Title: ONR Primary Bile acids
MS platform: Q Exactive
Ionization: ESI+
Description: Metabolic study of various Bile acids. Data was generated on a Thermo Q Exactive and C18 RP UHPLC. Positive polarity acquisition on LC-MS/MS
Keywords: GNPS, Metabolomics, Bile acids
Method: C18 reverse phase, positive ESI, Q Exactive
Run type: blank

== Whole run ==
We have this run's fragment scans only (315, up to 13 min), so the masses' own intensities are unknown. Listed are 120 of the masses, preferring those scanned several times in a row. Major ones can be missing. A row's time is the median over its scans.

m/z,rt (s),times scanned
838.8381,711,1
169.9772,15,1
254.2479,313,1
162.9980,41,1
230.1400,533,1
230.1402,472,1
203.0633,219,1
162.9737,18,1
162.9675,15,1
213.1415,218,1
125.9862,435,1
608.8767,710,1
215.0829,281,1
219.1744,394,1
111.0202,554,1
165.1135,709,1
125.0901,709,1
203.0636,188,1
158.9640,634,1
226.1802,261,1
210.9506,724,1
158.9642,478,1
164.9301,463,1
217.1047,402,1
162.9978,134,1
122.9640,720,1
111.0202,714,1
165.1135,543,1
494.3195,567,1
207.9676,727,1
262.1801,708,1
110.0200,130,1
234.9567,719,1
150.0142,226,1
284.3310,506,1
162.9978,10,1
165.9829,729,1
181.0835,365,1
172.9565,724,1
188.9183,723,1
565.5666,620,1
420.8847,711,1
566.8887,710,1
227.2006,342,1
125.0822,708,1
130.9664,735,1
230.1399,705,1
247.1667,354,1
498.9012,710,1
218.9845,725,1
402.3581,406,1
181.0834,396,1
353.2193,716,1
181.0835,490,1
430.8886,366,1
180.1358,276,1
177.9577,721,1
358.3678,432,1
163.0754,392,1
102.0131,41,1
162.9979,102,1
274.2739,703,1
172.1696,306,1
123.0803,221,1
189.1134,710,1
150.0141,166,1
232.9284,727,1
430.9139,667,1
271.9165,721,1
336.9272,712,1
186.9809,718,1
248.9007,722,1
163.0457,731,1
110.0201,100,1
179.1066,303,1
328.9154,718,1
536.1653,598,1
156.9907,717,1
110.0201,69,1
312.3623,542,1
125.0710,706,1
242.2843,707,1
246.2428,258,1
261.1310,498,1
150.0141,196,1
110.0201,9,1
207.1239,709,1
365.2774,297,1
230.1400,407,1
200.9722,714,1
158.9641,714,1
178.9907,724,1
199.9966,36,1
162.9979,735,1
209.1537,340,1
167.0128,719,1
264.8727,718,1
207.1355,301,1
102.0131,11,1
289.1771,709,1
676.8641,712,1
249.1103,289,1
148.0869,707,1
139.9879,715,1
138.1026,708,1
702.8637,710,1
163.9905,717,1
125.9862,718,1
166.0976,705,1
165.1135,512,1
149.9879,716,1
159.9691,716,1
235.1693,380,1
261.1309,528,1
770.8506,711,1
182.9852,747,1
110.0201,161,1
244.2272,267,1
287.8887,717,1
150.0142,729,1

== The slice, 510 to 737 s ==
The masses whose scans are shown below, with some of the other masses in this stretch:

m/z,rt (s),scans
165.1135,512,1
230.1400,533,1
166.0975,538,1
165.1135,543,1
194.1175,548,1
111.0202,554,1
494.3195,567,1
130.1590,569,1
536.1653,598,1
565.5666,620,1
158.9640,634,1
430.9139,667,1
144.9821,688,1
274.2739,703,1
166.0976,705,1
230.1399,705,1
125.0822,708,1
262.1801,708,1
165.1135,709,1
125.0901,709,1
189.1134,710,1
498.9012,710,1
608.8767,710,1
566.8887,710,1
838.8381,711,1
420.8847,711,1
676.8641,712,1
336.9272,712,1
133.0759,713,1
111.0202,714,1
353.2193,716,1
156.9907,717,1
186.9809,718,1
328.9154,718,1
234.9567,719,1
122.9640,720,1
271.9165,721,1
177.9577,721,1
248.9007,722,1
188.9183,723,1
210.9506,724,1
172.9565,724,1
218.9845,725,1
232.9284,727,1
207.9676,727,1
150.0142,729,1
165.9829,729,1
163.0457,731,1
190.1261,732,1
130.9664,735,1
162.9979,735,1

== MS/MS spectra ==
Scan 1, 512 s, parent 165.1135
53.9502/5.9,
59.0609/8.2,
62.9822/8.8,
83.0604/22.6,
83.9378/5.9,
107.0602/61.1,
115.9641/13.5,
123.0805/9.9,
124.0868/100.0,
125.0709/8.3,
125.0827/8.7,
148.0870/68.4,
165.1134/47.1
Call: Ion formula C8H13N4+; adduct and structure open.
Peak assignments: m/z 59.0609 C2H7N2+; m/z 83.0604 C4H7N2+ loss of C4H6N2; m/z 107.0602 C6H7N2+ loss of C2H6N2; m/z 124.0868 C6H10N3+ loss of C2H3N; m/z 125.0827 C5H9N4+ loss of C3H4; m/z 148.0870 C8H10N3+ loss of NH3; m/z 165.1134 precursor

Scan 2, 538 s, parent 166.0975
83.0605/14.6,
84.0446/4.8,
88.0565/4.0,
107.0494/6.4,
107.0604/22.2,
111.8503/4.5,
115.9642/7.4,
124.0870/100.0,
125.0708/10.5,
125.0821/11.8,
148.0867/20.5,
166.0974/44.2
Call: C8H12N3O+; most likely C8H11N3O as [M+H]+. No structure assigned.
Peak assignments: m/z 83.0605 C4H7N2+ loss of C4H5NO; m/z 84.0446 C4H6NO+ loss of C4H6N2; m/z 107.0494 C7H7O+ loss of CH5N3; m/z 107.0604 C6H7N2+ loss of C2H5NO; m/z 124.0870 C6H10N3+ loss of C2H2O; m/z 125.0708 C6H9N2O+ loss of C2H3N; m/z 148.0867 C8H10N3+ loss of H2O; m/z 166.0974 precursor

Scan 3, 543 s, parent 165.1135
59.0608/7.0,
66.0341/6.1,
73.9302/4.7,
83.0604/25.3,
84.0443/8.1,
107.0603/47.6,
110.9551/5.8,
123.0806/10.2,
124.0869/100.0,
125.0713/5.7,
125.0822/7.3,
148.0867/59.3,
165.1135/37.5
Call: Ion formula C8H13N4+; adduct and structure open.
Peak assignments: m/z 59.0608 C2H7N2+; m/z 66.0341 C4H4N+ loss of C4H9N3; m/z 83.0604 C4H7N2+ loss of C4H6N2; m/z 107.0603 C6H7N2+ loss of C2H6N2; m/z 124.0869 C6H10N3+ loss of C2H3N; m/z 125.0822 C5H9N4+ loss of C3H4; m/z 148.0867 C8H10N3+ loss of NH3; m/z 165.1135 precursor

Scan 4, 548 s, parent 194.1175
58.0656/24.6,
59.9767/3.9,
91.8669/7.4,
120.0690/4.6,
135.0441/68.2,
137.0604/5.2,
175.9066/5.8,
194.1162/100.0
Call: C11H16NO2+; most likely C11H15NO2 as [M+H]+. No structure assigned.
Structure candidates for C11H15NO2 [M+H]+, most likely first: 1,3-Benzodioxolylbutanamine, CCC(N)Cc1ccc2c(c1)OCO2 0.08; CNC(C)Cc1cccc(C(=O)O)c1 (in silico) 0.03; 3-[[ethyl(methyl)amino]methyl]benzoic acid, CCN(C)Cc1cccc(C(=O)O)c1 0.03; not listed 0.86
Peak assignments: m/z 58.0656 C3H8N+; m/z 135.0441 C8H7O2+ loss of C3H9N; m/z 137.0604 C8H9O2+ loss of C3H7N; m/z 194.1162 precursor

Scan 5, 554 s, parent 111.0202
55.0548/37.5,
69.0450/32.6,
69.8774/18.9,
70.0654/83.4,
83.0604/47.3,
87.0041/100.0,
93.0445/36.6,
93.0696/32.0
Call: Unknown.

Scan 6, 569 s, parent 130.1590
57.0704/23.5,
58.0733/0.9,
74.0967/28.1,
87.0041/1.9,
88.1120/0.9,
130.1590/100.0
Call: Ion formula C8H20N+; adduct and structure open. Class: Organonitrogen compounds.
Peak assignments: m/z 57.0704 C4H9+ loss of C4H11N; m/z 74.0967 C4H12N+ loss of C4H8; m/z 130.1590 precursor

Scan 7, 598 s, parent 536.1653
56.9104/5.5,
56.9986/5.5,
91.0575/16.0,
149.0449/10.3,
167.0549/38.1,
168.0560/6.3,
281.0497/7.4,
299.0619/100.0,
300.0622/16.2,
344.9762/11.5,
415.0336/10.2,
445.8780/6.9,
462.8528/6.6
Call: Likely siloxane background ion.

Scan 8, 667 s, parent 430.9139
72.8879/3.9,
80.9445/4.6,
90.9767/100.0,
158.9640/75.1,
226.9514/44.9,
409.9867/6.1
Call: Likely salt cluster ion.

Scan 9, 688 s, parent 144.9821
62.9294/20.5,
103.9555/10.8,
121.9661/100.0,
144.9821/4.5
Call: Likely inorganic or metal-containing ion.

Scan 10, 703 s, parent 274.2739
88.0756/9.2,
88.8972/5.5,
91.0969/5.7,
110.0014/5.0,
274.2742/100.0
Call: Ion formula C16H36NO2+; adduct and structure open.

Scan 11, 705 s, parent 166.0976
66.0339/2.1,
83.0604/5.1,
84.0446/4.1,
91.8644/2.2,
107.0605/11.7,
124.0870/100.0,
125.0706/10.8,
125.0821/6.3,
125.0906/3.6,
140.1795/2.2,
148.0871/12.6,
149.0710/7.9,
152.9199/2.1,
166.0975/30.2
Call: Ion formula C8H12N3O+; adduct and structure open.
Peak assignments: m/z 83.0604 C4H7N2+ loss of C4H5NO; m/z 84.0446 C4H6NO+ loss of C4H6N2; m/z 107.0605 C6H7N2+ loss of C2H5NO; m/z 124.0870 C6H10N3+ loss of C2H2O; m/z 125.0706 C6H9N2O+ loss of C2H3N; m/z 148.0871 C8H10N3+ loss of H2O; m/z 149.0710 C8H9N2O+ loss of NH3; m/z 166.0975 precursor

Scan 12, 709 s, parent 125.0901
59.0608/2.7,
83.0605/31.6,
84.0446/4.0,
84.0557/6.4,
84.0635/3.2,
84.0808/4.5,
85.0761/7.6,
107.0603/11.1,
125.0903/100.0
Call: C6H10N3+; most likely C6H9N3 as [M+H]+. No structure assigned. Class: Diazines. What was isolated is the M+1 isotope of that ion.

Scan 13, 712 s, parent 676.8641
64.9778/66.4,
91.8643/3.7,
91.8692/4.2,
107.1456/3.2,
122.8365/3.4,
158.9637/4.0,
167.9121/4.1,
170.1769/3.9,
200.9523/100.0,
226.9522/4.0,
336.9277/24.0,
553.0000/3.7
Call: Likely inorganic or metal-containing ion.

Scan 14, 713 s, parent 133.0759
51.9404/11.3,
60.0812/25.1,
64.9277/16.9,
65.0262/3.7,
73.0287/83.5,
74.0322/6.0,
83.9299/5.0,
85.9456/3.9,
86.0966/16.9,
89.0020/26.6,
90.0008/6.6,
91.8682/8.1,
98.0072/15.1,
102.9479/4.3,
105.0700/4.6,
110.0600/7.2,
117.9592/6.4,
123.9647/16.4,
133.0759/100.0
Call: Tentative composition C8H9N2+. This ion alone may not settle the call. Much of the strong signal is not assigned to this ion.

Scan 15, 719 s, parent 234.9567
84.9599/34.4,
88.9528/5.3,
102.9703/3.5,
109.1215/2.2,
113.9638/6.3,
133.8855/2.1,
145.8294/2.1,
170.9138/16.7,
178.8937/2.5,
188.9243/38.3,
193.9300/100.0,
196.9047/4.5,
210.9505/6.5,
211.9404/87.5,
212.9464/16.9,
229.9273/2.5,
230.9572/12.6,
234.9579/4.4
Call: Likely inorganic or metal-containing ion.

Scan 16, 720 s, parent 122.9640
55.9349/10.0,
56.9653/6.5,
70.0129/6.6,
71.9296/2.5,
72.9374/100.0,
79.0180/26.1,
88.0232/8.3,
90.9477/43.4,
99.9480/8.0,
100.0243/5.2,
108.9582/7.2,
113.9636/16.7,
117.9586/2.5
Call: Likely inorganic or metal-containing ion.

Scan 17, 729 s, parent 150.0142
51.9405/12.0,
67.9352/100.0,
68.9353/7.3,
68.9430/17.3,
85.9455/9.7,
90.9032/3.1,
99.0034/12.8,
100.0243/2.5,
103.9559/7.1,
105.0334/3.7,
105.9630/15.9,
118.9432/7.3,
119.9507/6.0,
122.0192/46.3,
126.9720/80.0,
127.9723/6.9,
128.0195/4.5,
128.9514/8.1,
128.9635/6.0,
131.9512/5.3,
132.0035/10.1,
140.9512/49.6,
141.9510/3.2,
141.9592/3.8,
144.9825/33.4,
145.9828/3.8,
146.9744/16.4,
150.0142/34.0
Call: Likely inorganic or metal-containing ion.

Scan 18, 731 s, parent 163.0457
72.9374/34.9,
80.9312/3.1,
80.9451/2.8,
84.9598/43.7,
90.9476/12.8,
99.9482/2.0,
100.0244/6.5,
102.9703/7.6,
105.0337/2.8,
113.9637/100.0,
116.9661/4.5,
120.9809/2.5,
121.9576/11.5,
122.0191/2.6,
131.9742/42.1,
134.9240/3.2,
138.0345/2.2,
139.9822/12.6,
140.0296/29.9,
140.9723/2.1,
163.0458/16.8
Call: Likely inorganic or metal-containing ion.

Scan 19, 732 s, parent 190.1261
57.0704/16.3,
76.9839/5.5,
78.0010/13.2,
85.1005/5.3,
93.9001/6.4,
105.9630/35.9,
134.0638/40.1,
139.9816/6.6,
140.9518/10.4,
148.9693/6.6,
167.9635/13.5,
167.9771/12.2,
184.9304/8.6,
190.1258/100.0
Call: Ion formula C9H20NOS+; adduct and structure open. A better scan would help confirm this.

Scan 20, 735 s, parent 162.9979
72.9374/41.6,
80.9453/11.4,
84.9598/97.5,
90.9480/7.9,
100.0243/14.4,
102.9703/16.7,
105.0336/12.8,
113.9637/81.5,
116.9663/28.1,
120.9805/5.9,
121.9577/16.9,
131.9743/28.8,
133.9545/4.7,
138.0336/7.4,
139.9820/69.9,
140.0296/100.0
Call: Likely inorganic or metal-containing ion.

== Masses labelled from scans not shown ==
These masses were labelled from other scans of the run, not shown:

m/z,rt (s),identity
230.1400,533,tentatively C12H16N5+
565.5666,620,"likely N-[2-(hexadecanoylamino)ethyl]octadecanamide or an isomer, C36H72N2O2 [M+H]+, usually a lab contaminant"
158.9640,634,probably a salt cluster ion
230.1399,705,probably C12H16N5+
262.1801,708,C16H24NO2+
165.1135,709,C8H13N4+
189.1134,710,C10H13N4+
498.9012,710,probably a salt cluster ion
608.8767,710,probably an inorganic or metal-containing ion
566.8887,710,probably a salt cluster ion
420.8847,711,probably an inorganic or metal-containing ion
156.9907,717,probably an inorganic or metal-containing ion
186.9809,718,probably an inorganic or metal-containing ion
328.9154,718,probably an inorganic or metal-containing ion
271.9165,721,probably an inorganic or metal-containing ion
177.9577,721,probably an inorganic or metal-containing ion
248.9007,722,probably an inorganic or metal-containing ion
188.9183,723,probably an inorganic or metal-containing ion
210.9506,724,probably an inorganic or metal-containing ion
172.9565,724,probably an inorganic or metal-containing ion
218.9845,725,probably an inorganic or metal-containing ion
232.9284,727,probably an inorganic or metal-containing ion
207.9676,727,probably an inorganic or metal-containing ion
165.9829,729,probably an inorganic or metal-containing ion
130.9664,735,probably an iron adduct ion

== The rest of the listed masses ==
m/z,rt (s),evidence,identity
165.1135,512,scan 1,C8H13N4+
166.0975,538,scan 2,probably C8H11N3O [M+H]+
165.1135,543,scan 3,C8H13N4+
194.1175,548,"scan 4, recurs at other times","probably C11H15NO2 [M+H]+ (perhaps background, or a peak's tail)"
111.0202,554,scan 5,no label
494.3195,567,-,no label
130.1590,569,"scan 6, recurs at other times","C8H20N+ (perhaps background, or a peak's tail)"
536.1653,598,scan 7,probably a siloxane background ion
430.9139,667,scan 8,probably a salt cluster ion
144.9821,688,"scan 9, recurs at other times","probably an inorganic or metal-containing ion (perhaps background, or a peak's tail)"
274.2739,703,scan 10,probably C16H36NO2+
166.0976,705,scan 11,C8H12N3O+
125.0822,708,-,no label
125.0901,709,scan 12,perhaps an isotope peak of C6H10N3+
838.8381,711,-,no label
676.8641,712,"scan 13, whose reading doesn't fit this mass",no label
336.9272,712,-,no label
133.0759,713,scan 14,tentatively C8H9N2+ (the spectrum may be mixed)
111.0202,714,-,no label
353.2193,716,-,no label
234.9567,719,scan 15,probably an inorganic or metal-containing ion
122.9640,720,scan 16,probably an inorganic or metal-containing ion
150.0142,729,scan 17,probably an inorganic or metal-containing ion
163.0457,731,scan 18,probably an inorganic or metal-containing ion
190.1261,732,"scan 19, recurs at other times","probably C9H20NOS+ (perhaps background, or a peak's tail)"
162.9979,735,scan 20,probably an inorganic or metal-containing ion